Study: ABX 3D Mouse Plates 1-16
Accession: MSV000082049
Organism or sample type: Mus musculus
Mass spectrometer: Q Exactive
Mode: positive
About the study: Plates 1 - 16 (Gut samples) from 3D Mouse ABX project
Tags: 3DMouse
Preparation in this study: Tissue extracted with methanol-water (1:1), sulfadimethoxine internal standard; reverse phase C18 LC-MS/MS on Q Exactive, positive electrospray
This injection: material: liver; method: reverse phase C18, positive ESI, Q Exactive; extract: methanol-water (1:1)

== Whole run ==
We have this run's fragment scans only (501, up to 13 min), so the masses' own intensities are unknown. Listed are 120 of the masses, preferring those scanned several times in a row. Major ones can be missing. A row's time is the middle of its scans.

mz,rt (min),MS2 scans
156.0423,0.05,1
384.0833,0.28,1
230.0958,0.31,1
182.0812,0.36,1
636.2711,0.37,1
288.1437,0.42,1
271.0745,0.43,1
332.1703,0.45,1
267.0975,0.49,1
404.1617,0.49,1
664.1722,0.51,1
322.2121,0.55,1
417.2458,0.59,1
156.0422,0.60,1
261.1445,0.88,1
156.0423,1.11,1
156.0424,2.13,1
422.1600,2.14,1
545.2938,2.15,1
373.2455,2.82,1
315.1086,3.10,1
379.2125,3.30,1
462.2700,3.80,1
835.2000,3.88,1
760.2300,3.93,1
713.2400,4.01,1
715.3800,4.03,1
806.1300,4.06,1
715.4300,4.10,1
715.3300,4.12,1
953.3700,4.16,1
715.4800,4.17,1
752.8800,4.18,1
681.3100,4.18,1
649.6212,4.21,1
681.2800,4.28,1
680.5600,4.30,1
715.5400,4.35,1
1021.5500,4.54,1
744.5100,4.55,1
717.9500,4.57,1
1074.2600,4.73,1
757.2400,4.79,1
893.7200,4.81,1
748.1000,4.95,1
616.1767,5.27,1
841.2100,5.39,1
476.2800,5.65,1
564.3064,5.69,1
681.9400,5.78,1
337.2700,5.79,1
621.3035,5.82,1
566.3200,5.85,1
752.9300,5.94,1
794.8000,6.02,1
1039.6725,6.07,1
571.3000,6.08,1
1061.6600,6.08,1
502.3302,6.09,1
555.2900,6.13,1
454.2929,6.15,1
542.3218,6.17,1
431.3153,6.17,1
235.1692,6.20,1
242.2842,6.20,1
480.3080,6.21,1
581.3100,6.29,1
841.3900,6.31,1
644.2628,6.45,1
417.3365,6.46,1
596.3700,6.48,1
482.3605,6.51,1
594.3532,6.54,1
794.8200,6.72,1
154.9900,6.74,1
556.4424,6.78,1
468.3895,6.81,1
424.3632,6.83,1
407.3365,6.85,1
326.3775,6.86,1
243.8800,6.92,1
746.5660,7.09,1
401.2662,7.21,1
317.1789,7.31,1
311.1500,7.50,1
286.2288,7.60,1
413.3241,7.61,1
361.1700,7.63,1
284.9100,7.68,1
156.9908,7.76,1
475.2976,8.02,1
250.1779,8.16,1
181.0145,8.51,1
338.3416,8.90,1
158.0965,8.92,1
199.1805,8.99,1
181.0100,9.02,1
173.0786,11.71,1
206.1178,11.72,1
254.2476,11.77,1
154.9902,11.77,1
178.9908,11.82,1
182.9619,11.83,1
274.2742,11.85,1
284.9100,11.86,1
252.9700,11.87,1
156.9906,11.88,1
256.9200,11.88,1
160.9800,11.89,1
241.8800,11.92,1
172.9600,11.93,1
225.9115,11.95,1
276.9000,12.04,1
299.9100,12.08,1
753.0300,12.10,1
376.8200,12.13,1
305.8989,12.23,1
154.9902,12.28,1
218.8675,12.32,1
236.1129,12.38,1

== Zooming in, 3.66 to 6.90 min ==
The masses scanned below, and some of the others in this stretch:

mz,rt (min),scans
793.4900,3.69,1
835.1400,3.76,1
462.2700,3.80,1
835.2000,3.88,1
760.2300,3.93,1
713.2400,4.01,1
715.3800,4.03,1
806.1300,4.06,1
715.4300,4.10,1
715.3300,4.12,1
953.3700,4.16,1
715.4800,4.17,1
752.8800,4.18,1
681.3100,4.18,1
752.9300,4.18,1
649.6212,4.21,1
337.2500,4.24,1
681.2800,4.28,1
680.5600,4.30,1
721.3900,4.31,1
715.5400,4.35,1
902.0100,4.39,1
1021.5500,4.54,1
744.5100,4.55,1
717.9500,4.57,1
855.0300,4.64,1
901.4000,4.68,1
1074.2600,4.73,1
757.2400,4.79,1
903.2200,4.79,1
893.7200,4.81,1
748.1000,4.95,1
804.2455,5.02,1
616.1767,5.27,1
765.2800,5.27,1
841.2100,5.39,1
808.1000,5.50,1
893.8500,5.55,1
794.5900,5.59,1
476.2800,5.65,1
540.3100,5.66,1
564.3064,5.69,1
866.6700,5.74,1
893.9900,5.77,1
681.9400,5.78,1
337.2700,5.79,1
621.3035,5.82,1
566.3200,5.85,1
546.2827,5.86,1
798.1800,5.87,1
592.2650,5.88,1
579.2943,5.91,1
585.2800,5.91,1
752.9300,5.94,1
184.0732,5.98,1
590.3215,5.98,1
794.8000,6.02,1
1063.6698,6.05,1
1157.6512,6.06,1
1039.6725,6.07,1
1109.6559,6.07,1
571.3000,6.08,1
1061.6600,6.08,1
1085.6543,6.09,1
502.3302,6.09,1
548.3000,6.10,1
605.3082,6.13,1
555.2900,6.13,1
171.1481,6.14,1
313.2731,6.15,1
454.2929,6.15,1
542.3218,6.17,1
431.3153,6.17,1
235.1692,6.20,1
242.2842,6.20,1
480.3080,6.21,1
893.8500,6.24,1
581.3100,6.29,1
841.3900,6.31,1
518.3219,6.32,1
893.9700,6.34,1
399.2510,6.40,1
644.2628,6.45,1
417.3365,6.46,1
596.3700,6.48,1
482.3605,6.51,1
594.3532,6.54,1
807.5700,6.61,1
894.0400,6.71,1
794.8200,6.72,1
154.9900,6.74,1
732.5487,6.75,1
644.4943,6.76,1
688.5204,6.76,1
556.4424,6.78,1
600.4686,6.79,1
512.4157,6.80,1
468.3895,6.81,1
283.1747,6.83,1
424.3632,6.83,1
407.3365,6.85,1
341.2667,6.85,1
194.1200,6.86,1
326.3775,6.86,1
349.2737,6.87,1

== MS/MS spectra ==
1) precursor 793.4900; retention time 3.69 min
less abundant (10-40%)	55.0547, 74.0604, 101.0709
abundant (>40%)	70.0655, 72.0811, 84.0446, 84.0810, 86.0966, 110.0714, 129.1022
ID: Fragments with one fitting formula: 129.1022 C6H13N2O+, 110.0714 C5H8N3+, 101.0709 C4H9N2O+, 86.0966 C5H12N+, 84.0810 C5H10N+, 84.0446 C4H6NO+, 74.0604 C3H8NO+, 72.0811 C4H10N+, 70.0655 C4H8N+, 55.0547 C4H7+. No confident formula. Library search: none.

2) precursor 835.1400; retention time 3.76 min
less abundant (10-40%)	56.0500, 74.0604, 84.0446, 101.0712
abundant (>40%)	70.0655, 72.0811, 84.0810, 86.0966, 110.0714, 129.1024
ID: Fragments with one fitting formula: 129.1024 C6H13N2O+, 110.0714 C5H8N3+, 101.0712 C4H9N2O+, 86.0966 C5H12N+, 84.0810 C5H10N+, 84.0446 C4H6NO+, 74.0604 C3H8NO+, 72.0811 C4H10N+, 70.0655 C4H8N+, 56.0500 C3H6N+. No confident formula. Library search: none.

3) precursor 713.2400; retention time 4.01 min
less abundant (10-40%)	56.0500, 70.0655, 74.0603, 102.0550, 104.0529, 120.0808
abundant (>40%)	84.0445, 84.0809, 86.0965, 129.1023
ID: Fragments with one fitting formula: 129.1023 C6H13N2O+, 120.0808 C8H10N+, 102.0550 C4H8NO2+, 86.0965 C5H12N+, 84.0809 C5H10N+, 84.0445 C4H6NO+, 74.0603 C3H8NO+, 70.0655 C4H8N+, 56.0500 C3H6N+. Ranked ion formulas (unconfirmed): C23H45N4O19S+ 0.09. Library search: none.

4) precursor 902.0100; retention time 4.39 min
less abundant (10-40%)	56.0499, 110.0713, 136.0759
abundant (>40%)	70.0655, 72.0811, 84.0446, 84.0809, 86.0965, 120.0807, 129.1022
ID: Fragments with one fitting formula: 136.0759 C8H10NO+, 129.1022 C6H13N2O+, 120.0807 C8H10N+, 110.0713 C5H8N3+, 86.0965 C5H12N+, 84.0809 C5H10N+, 84.0446 C4H6NO+, 72.0811 C4H10N+, 70.0655 C4H8N+, 56.0499 C3H6N+. No confident formula. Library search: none.

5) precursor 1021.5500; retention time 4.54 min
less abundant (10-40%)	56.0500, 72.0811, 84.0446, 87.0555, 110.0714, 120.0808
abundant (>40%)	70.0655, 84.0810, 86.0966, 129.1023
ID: Fragments with one fitting formula: 129.1023 C6H13N2O+, 120.0808 C8H10N+, 110.0714 C5H8N3+, 87.0555 C3H7N2O+, 86.0966 C5H12N+, 84.0810 C5H10N+, 84.0446 C4H6NO+, 72.0811 C4H10N+, 70.0655 C4H8N+, 56.0500 C3H6N+. No confident formula. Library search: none.

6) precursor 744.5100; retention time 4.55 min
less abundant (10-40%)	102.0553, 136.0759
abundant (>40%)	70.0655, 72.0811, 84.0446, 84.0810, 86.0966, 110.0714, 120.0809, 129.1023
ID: Fragments with one fitting formula: 136.0759 C8H10NO+, 129.1023 C6H13N2O+, 120.0809 C8H10N+, 110.0714 C5H8N3+, 102.0553 C4H8NO2+, 86.0966 C5H12N+, 84.0810 C5H10N+, 84.0446 C4H6NO+, 72.0811 C4H10N+, 70.0655 C4H8N+. No confident formula. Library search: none.

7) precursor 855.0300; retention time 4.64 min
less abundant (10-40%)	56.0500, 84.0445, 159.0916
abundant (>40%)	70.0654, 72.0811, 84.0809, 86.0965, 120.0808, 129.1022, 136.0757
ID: Fragments with one fitting formula: 159.0916 C10H11N2+, 136.0757 C8H10NO+, 129.1022 C6H13N2O+, 120.0808 C8H10N+, 86.0965 C5H12N+, 84.0809 C5H10N+, 84.0445 C4H6NO+, 72.0811 C4H10N+, 70.0654 C4H8N+, 56.0500 C3H6N+. No confident formula. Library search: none.

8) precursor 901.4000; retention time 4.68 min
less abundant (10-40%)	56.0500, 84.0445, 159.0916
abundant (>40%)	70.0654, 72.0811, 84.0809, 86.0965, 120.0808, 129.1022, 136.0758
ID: Fragments with one fitting formula: 159.0916 C10H11N2+, 136.0758 C8H10NO+, 129.1022 C6H13N2O+, 120.0808 C8H10N+, 86.0965 C5H12N+, 84.0809 C5H10N+, 84.0445 C4H6NO+, 72.0811 C4H10N+, 70.0654 C4H8N+, 56.0500 C3H6N+. No confident formula. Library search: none.

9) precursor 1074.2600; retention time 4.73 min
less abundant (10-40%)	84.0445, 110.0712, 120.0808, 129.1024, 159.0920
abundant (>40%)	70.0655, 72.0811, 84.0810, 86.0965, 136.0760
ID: Fragments with one fitting formula: 159.0920 C10H11N2+, 136.0760 C8H10NO+, 129.1024 C6H13N2O+, 120.0808 C8H10N+, 110.0712 C5H8N3+, 86.0965 C5H12N+, 84.0810 C5H10N+, 84.0445 C4H6NO+, 72.0811 C4H10N+, 70.0655 C4H8N+. No confident formula. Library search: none.

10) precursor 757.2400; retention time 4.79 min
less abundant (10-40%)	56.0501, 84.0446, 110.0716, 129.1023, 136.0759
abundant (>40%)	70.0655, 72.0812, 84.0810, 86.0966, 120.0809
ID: Fragments with one fitting formula: 136.0759 C8H10NO+, 129.1023 C6H13N2O+, 120.0809 C8H10N+, 110.0716 C5H8N3+, 86.0966 C5H12N+, 84.0810 C5H10N+, 84.0446 C4H6NO+, 72.0812 C4H10N+, 70.0655 C4H8N+, 56.0501 C3H6N+. Ranked ion formulas (unconfirmed): C43H37N2O11+ 0.12. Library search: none.

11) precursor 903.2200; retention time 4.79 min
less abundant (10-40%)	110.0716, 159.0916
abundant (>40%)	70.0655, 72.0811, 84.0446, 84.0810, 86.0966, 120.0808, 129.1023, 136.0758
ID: Fragments with one fitting formula: 159.0916 C10H11N2+, 136.0758 C8H10NO+, 129.1023 C6H13N2O+, 120.0808 C8H10N+, 110.0716 C5H8N3+, 86.0966 C5H12N+, 84.0810 C5H10N+, 84.0446 C4H6NO+, 72.0811 C4H10N+, 70.0655 C4H8N+. No confident formula. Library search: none.

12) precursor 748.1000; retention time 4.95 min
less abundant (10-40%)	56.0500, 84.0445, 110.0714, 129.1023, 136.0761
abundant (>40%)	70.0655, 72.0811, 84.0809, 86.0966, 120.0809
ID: Fragments with one fitting formula: 136.0761 C8H10NO+, 129.1023 C6H13N2O+, 120.0809 C8H10N+, 110.0714 C5H8N3+, 86.0966 C5H12N+, 84.0809 C5H10N+, 84.0445 C4H6NO+, 72.0811 C4H10N+, 70.0655 C4H8N+, 56.0500 C3H6N+. No confident formula. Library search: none.

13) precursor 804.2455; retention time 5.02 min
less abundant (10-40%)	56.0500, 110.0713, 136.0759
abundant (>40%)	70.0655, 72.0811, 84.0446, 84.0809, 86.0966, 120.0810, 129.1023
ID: Fragments with one fitting formula: 136.0759 C8H10NO+, 129.1023 C6H13N2O+, 120.0810 C8H10N+, 110.0713 C5H8N3+, 86.0966 C5H12N+, 84.0809 C5H10N+, 84.0446 C4H6NO+, 72.0811 C4H10N+, 70.0655 C4H8N+, 56.0500 C3H6N+. No confident formula. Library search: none.

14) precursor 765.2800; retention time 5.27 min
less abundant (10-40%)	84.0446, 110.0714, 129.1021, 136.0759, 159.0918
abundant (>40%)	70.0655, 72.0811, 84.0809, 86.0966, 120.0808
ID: Fragments with one fitting formula: 159.0918 C10H11N2+, 136.0759 C8H10NO+, 129.1021 C6H13N2O+, 120.0808 C8H10N+, 110.0714 C5H8N3+, 86.0966 C5H12N+, 84.0809 C5H10N+, 84.0446 C4H6NO+, 72.0811 C4H10N+, 70.0655 C4H8N+. No confident formula. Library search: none.

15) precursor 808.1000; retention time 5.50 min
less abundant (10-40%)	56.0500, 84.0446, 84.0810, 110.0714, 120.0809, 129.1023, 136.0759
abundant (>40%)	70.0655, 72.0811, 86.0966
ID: Fragments with one fitting formula: 136.0759 C8H10NO+, 129.1023 C6H13N2O+, 120.0809 C8H10N+, 110.0714 C5H8N3+, 86.0966 C5H12N+, 84.0810 C5H10N+, 84.0446 C4H6NO+, 72.0811 C4H10N+, 70.0655 C4H8N+, 56.0500 C3H6N+. No confident formula. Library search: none.

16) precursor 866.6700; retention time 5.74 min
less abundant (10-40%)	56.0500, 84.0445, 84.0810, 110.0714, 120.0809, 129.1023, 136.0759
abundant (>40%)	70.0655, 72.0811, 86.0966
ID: Fragments with one fitting formula: 136.0759 C8H10NO+, 129.1023 C6H13N2O+, 120.0809 C8H10N+, 110.0714 C5H8N3+, 86.0966 C5H12N+, 84.0810 C5H10N+, 84.0445 C4H6NO+, 72.0811 C4H10N+, 70.0655 C4H8N+, 56.0500 C3H6N+. No confident formula. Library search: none.

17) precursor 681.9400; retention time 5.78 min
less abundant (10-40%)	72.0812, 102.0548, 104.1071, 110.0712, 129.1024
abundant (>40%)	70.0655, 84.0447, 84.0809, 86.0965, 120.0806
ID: Fragments with one fitting formula: 129.1024 C6H13N2O+, 120.0806 C8H10N+, 110.0712 C5H8N3+, 104.1071 C5H14NO+, 102.0548 C4H8NO2+, 86.0965 C5H12N+, 84.0809 C5H10N+, 84.0447 C4H6NO+, 72.0812 C4H10N+, 70.0655 C4H8N+. No confident formula. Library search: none.

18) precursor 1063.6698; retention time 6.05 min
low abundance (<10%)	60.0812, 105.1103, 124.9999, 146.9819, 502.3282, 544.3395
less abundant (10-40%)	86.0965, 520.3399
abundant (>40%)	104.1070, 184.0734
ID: Tentatively the lipid LPC 19:3 (C27H50NO7P, [2M+H]+). Another ion of the same compound would help confirm this. (p = 0.59).
Peak formulas, by exact mass:
- 60.0812 C3H10N+
- 86.0965 C5H12N+
- 104.1070 C5H14NO+
- 124.9999 C2H6O4P+
- 184.0734 C5H15NO4P+

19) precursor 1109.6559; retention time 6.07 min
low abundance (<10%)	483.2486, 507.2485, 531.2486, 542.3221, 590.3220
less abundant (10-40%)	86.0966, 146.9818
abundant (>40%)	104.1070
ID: Ion formula probably C56H100N2NaO14P2+. (p = 0.64).
Peak formulas, by exact mass:
- 86.0966 C5H12N+
- 104.1070 C5H14NO+
- 146.9818 C2H5NaO4P+

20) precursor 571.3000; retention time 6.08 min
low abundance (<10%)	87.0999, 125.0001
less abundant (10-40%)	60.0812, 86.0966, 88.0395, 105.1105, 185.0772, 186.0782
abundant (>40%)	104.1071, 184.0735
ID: Ion formula probably C24H48N2O11P+. (p = 0.63).
Peak formulas, by exact mass:
- 60.0812 C3H10N+
- 86.0966 C5H12N+
- 88.0395 C3H6NO2+
- 104.1071 C5H14NO+
- 125.0001 C2H6O4P+
- 184.0735 C5H15NO4P+

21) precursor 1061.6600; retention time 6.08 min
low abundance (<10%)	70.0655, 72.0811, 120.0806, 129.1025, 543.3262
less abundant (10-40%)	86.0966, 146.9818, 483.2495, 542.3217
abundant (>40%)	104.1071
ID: Fragments with one fitting formula: 104.1071 C5H14NO+, 86.0966 C5H12N+, 70.0655 C4H8N+. No confident formula. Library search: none.

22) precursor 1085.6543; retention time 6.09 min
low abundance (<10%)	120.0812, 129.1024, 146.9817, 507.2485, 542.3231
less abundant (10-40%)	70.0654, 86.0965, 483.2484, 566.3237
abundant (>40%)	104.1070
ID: Elutes with scan 18, and together they fit one molecule, C27H50NO7P, as [2M+H]+ there and [2M+Na]+ here. So this ion is probably C54H100N2NaO14P2+.
Peak formulas, by exact mass:
- 70.0654 C4H8N+
- 86.0965 C5H12N+
- 104.1070 C5H14NO+
- 146.9817 C2H5NaO4P+

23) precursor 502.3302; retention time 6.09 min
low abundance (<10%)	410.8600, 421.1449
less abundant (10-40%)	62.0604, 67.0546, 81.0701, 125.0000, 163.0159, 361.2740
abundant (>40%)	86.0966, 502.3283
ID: Tentatively the lipid LPC O-18:4 (C26H48NO6P, [M+H]+). This scan alone may not settle the call. (p = 0.57).
Peak formulas, by exact mass:
- 62.0604 C2H8NO+
- 67.0546 C5H7+
- 81.0701 C6H9+
- 86.0966 C5H12N+
- 125.0000 C2H6O4P+
- 163.0159 C5H8O4P+
- 361.2740 C23H37O3+
- 502.3283 C26H49NO6P+ (precursor)

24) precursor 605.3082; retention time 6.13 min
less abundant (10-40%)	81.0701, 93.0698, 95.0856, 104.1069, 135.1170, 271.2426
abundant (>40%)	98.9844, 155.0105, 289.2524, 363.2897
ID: Ion formula probably C29H50O11P+. (p = 0.71).
Peak formulas, by exact mass:
- 81.0701 C6H9+
- 93.0698 C7H9+
- 95.0856 C7H11+
- 98.9844 H4O4P+
- 135.1170 C10H15+
- 155.0105 C3H8O5P+
- 271.2426 C20H31+
- 289.2524 C20H33O+
- 363.2897 C23H39O3+

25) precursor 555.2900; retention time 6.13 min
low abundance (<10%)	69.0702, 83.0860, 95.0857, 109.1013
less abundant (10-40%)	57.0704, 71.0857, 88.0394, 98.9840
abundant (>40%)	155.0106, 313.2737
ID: Likely the lipid LPI 16:0 (C25H49O12P, [M+H-H2O]+). (p = 0.80).
Peak formulas, by exact mass:
- 57.0704 C4H9+
- 69.0702 C5H9+
- 71.0857 C5H11+
- 83.0860 C6H11+
- 95.0857 C7H11+
- 98.9840 H4O4P+
- 109.1013 C8H13+
- 155.0106 C3H8O5P+
- 313.2737 C19H37O3+

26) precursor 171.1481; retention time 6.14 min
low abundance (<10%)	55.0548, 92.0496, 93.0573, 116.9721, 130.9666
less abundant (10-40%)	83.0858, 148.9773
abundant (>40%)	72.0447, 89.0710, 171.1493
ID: Fragments with one fitting formula: 89.0710 C3H9N2O+, 83.0858 C6H11+, 72.0447 C3H6NO+. No confident formula. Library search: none.

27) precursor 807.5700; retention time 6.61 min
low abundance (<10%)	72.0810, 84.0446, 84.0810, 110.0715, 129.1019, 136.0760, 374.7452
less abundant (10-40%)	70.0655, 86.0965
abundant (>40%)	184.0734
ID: Fragments with one fitting formula: 110.0715 C5H8N3+, 86.0965 C5H12N+, 84.0810 C5H10N+, 72.0810 C4H10N+, 70.0655 C4H8N+. No confident formula. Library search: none.

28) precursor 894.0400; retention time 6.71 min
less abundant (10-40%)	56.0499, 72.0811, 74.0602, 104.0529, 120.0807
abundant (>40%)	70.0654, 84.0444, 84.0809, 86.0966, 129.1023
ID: Fragments with one fitting formula: 129.1023 C6H13N2O+, 120.0807 C8H10N+, 86.0966 C5H12N+, 84.0809 C5H10N+, 84.0444 C4H6NO+, 74.0602 C3H8NO+, 72.0811 C4H10N+, 70.0654 C4H8N+, 56.0499 C3H6N+. No confident formula. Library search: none.

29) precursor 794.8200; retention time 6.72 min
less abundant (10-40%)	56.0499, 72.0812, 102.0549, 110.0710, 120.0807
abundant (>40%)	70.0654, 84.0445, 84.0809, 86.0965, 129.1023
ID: Fragments with one fitting formula: 129.1023 C6H13N2O+, 120.0807 C8H10N+, 110.0710 C5H8N3+, 102.0549 C4H8NO2+, 86.0965 C5H12N+, 84.0809 C5H10N+, 84.0445 C4H6NO+, 72.0812 C4H10N+, 70.0654 C4H8N+, 56.0499 C3H6N+. No confident formula. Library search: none.

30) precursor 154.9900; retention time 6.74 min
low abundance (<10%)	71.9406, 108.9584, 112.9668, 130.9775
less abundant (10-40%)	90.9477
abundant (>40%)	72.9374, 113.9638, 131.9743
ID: Likely inorganic or metal-containing ion. (p = 0.80)

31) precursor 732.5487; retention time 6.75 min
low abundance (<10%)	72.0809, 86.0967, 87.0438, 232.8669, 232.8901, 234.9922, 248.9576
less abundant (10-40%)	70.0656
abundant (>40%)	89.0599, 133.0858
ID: [M+NH4]+ of C36H74O13; a weak lead is CCCCCCCCCCCCOCCOCCOCCOCCOCCOCCOCCOCCOCCOCCOCCOCCO or something close to it. (p = 0.55). Class: Organooxygen compounds.
Peak formulas, by exact mass:
- 87.0438 C4H7O2+
- 89.0599 C4H9O2+
- 133.0858 C6H13O3+

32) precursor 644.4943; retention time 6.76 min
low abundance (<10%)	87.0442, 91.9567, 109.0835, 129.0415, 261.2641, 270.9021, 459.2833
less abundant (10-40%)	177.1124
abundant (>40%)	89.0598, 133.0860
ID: Likely formula C32H66O11 ([M+NH4]+, ion C32H70NO11+). (p = 0.88). Class: Organooxygen compounds.
Peak formulas, by exact mass:
- 89.0598 C4H9O2+
- 133.0860 C6H13O3+
- 177.1124 C8H17O4+
Chance of each structure for C32H66O11 [M+NH4]+:
- 0.37 CCCCCCCCCCCCOCCOCCOCCOCCOCCOCCOCCOCCOCCOCCO
- 0.06 CC(C)CC(C)CC(CC(C)C)OCCOCCOCCOCCOCCOCCOCCOCCOCCOCCO
- 0.04 CCCCCCCCCCC(C)OCCOCCOCCOCCOCCOCCOCCOCCOCCOCCO (in silico)
- 0.53 other

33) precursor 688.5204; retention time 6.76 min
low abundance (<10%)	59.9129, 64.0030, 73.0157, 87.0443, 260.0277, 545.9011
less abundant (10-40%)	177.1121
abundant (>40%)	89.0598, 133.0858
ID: Likely formula C34H70O12 ([M+NH4]+, ion C34H74NO12+). (p = 0.87). Class: Organooxygen compounds.
Peak formulas, by exact mass:
- 87.0443 C4H7O2+
- 89.0598 C4H9O2+
- 133.0858 C6H13O3+
- 177.1121 C8H17O4+
Chance of each structure for C34H70O12 [M+NH4]+:
- 0.36 CCCCCCCCCCCCOCCOCCOCCOCCOCCOCCOCCOCCOCCOCCOCCO
- 0.04 CCCCCCCCCCC(C)OCCOCCOCCOCCOCCOCCOCCOCCOCCOCCOCCO (in silico)
- 0.60 other

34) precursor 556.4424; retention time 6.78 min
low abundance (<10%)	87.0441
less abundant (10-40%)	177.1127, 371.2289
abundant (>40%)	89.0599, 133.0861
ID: Likely Octaethylene glycol monododecyl ether, CCCCCCCCCCCCOCCOCCOCCOCCOCCOCCOCCOCCO or a close isomer (C28H58O9, [M+NH4]+). (p = 0.75). Class: Organooxygen compounds.
Peak formulas, by exact mass:
- 89.0599 C4H9O2+
- 133.0861 C6H13O3+
- 177.1127 C8H17O4+
- 371.2289 C16H35O9+ (C12H27N lost)

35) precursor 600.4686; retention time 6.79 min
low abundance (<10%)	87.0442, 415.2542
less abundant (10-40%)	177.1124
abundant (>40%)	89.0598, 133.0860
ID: Likely Polidocanol, CCCCCCCCCCCCOCCOCCOCCOCCOCCOCCOCCOCCOCCO or a close isomer (C30H62O10, [M+NH4]+). (p = 0.86). Class: Organooxygen compounds.
Peak formulas, by exact mass:
- 87.0442 C4H7O2+
- 89.0598 C4H9O2+
- 133.0860 C6H13O3+
- 177.1124 C8H17O4+
- 415.2542 C18H39O10+ (C12H27N lost)

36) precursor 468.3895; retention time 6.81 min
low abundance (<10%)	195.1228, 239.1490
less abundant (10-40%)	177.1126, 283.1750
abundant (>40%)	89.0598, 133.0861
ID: Likely formula C24H50O7 ([M+NH4]+, ion C24H54NO7+). (p = 0.84). Class: Organooxygen compounds.
Peak formulas, by exact mass:
- 283.1750 C12H27O7+ (C12H27N lost)
Chance of each structure for C24H50O7 [M+NH4]+:
- 0.38 Hexaethylene glycol monododecyl ether, CCCCCCCCCCCCOCCOCCOCCOCCOCCOCCO
- 0.05 CCCCCCCCCCC(C)OCCOCCOCCOCCOCCOCCO (in silico)
- 0.57 other

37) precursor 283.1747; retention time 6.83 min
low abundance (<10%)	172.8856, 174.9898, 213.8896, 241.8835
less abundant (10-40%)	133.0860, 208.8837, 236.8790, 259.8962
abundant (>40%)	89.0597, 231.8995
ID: Fragments with one fitting formula: 133.0860 C6H13O3+, 89.0597 C4H9O2+. No confident formula. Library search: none.

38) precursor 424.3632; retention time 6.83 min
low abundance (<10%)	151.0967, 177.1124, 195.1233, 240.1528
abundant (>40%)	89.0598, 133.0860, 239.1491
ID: Likely Laureth-5, CCCCCCCCCCCCOCCOCCOCCOCCOCCO or a close isomer (C22H46O6, [M+NH4]+). (p = 0.78). Class: Organooxygen compounds.
Peak formulas, by exact mass:
- 239.1491 C10H23O6+ (C12H27N lost)
Chance of each structure for C22H46O6 [M+NH4]+:
- 0.49 Laureth-5, CCCCCCCCCCCCOCCOCCOCCOCCOCCO
- 0.17 CCCCCCCCCCC(C)OCCOCCOCCOCCOCCO
- 0.09 CCCCCCCCCC(CC)OCCOCCOCCOCCOCCO
- 0.04 CCCCCCCC(CCCC)OCCOCCOCCOCCOCCO
- 0.21 other

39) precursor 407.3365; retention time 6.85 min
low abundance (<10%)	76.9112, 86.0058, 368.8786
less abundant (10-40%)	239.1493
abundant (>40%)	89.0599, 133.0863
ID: Comes out with scan 38, and together they fit one molecule, C22H46O6, as [M+NH4]+ there and [M+H]+ here. Likely Laureth-5, CCCCCCCCCCCCOCCOCCOCCOCCOCCO or a close isomer (C22H46O6, [M+H]+). (p = 0.74). Class: Organooxygen compounds.
Peak formulas, by exact mass:
- 239.1493 C10H23O6+ (C12H24 lost)

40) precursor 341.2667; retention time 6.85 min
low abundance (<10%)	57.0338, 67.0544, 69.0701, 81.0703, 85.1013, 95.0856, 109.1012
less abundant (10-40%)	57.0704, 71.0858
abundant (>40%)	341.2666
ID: Fragments with one fitting formula: 109.1012 C8H13+, 95.0856 C7H11+, 85.1013 C6H13+, 81.0703 C6H9+, 71.0858 C5H11+, 69.0701 C5H9+, 67.0544 C5H7+, 57.0704 C4H9+, 57.0338 C3H5O+. Ranked ion formulas (unconfirmed): C18H38NaO4+ 0.14. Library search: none.

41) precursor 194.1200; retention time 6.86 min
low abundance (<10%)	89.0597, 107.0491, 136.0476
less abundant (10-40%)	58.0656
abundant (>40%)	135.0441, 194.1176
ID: Likely formula C11H15NO2 ([M+H]+, ion C11H16NO2+). (p = 0.84).
Peak formulas, by exact mass:
- 58.0656 C3H8N+ (C8H8O2 lost)
- 107.0491 C7H7O+ (C4H9NO lost)
- 135.0441 C8H7O2+ (C3H9N lost)
- 194.1176 C11H16NO2+ (precursor)
Chance of each structure for C11H15NO2 [M+H]+:
- 0.20 Butyl 4-aminobenzoate, CCCCOC(=O)c1ccc(N)cc1
- 0.04 pentyl pyridine-4-carboxylate, CCCCCOC(=O)c1ccncc1
- 0.76 other

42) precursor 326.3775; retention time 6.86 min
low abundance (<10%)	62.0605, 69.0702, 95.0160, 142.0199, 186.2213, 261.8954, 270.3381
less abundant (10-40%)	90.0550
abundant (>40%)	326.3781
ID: Ion formula probably C22H48N+.

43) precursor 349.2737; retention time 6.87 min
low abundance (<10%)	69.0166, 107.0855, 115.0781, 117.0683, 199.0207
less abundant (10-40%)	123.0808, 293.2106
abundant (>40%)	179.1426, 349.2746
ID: Likely formula C22H36O3 ([M+H]+, ion C22H37O3+). (p = 0.81).
Peak formulas, by exact mass:
- 107.0855 C8H11+
- 123.0808 C8H11O+
- 179.1426 C12H19O+ (C10H18O2 lost)
- 293.2106 C18H29O3+ (C4H8 lost)
- 349.2746 C22H37O3+ (precursor)
Chance of each structure for C22H36O3 [M+H]+:
- 0.38 12,15-Epoxy-13,14-dimethyleicosa-10,12,14-trienoic acid, CCCCCc1oc(C=CCCCCCCCCC(=O)O)c(C)c1C
- 0.62 other

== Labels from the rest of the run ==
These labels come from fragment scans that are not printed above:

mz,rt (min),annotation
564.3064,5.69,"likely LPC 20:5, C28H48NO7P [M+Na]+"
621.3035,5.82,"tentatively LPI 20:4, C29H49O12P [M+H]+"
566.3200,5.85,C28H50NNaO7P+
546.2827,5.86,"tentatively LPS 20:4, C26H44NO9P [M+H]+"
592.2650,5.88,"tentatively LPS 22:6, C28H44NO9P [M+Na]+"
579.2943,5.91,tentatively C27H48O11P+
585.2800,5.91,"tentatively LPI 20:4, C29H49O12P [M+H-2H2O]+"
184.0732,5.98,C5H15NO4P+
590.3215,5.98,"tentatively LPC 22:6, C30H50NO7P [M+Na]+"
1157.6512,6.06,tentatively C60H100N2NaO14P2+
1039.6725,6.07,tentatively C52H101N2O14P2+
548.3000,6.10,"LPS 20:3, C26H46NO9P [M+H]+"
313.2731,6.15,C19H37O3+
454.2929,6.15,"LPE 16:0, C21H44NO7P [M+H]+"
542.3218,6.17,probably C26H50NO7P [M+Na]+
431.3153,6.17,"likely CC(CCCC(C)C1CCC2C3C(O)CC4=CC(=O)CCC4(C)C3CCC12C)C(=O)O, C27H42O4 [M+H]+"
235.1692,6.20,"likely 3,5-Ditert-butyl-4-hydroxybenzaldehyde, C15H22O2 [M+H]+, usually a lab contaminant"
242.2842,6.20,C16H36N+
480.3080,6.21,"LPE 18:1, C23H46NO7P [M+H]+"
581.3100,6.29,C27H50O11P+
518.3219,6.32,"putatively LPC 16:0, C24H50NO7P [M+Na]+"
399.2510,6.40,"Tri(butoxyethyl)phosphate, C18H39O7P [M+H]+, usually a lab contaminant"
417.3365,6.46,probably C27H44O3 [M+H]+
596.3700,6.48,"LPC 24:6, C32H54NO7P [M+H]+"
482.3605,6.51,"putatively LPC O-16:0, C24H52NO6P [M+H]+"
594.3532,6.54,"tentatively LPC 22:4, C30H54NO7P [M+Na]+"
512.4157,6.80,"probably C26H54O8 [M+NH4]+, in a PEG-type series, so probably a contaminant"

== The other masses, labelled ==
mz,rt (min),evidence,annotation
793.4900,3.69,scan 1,unassigned
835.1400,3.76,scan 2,unassigned
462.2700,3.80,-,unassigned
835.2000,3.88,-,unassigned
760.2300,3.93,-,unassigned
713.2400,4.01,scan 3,unassigned
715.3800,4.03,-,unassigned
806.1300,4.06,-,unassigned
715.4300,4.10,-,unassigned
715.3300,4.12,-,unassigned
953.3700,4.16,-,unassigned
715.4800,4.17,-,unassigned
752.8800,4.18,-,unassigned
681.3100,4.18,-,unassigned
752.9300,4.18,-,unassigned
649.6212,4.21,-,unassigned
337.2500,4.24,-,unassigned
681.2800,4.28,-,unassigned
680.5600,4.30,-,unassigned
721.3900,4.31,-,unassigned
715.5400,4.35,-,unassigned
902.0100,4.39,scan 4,unassigned
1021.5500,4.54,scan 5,unassigned
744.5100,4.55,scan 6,unassigned
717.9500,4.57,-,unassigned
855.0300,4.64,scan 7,unassigned
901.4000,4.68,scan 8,unassigned
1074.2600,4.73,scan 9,unassigned
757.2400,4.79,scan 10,unassigned
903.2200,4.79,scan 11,unassigned
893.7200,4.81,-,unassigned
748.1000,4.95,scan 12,unassigned
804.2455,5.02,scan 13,unassigned
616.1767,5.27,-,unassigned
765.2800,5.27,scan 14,unassigned
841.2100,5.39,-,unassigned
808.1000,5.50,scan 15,unassigned
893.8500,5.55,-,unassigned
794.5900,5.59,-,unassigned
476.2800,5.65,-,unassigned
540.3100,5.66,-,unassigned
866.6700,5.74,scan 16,unassigned
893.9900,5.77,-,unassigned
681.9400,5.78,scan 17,unassigned
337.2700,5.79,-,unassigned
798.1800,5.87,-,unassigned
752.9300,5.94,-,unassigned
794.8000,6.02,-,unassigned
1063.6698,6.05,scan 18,"tentatively LPC 19:3, C27H50NO7P [2M+H]+"
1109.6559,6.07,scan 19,tentatively C56H100N2NaO14P2+
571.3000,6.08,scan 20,tentatively C24H48N2O11P+
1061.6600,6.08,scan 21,unassigned
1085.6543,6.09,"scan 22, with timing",probably [2M+Na]+ of the molecule that gives 1063.6698 (tentatively LPC 19:3)
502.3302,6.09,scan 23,"tentatively LPC O-18:4, C26H48NO6P [M+H]+"
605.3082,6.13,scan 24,tentatively C29H50O11P+
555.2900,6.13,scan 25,"likely LPI 16:0, C25H49O12P [M+H-H2O]+"
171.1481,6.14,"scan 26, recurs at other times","unassigned (perhaps background, or a peak's tail)"
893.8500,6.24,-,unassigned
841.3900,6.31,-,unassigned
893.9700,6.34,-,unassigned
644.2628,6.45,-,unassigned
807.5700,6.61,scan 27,unassigned
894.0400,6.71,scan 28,unassigned
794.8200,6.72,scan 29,unassigned
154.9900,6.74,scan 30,probably an inorganic or metal-containing ion
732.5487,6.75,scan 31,"tentatively CCCCCCCCCCCCOCCOCCOCCOCCOCCOCCOCCOCCOCCOCCOCCOCCO or an isomer, C36H74O13 [M+NH4]+, usually a lab contaminant"
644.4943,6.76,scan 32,"probably C32H66O11 [M+NH4]+, in a PEG-type series, so probably a contaminant"
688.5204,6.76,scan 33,"probably C34H70O12 [M+NH4]+, in a PEG-type series, so probably a contaminant"
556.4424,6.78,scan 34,"likely Octaethylene glycol monododecyl ether or an isomer, C28H58O9 [M+NH4]+, usually a lab contaminant"
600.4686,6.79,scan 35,"likely Polidocanol or an isomer, C30H62O10 [M+NH4]+, usually a lab contaminant"
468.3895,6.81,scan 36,"probably C24H50O7 [M+NH4]+, in a PEG-type series, so probably a contaminant"
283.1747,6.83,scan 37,unassigned
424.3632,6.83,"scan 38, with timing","probably [M+NH4]+ of the molecule that gives 407.3365 (likely Laureth-5 or an isomer), usually a lab contaminant"
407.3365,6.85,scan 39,"likely Laureth-5 or an isomer, C22H46O6 [M+H]+, usually a lab contaminant"
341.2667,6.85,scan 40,unassigned
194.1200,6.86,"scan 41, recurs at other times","probably C11H15NO2 [M+H]+ (perhaps background, or a peak's tail)"
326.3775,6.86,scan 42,tentatively C22H48N+
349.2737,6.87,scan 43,probably C22H36O3 [M+H]+

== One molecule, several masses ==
- At 6.05 min, 2 masses probably come from one molecule, tentatively LPC 19:3 (C27H50NO7P): 1063.6698 [2M+H]+ and 1085.6543 [2M+Na]+.
- At 6.85 min, 2 masses probably come from one molecule, likely Laureth-5 or an isomer (C22H46O6), usually a lab contaminant: 407.3365 [M+H]+ and 424.3632 [M+NH4]+.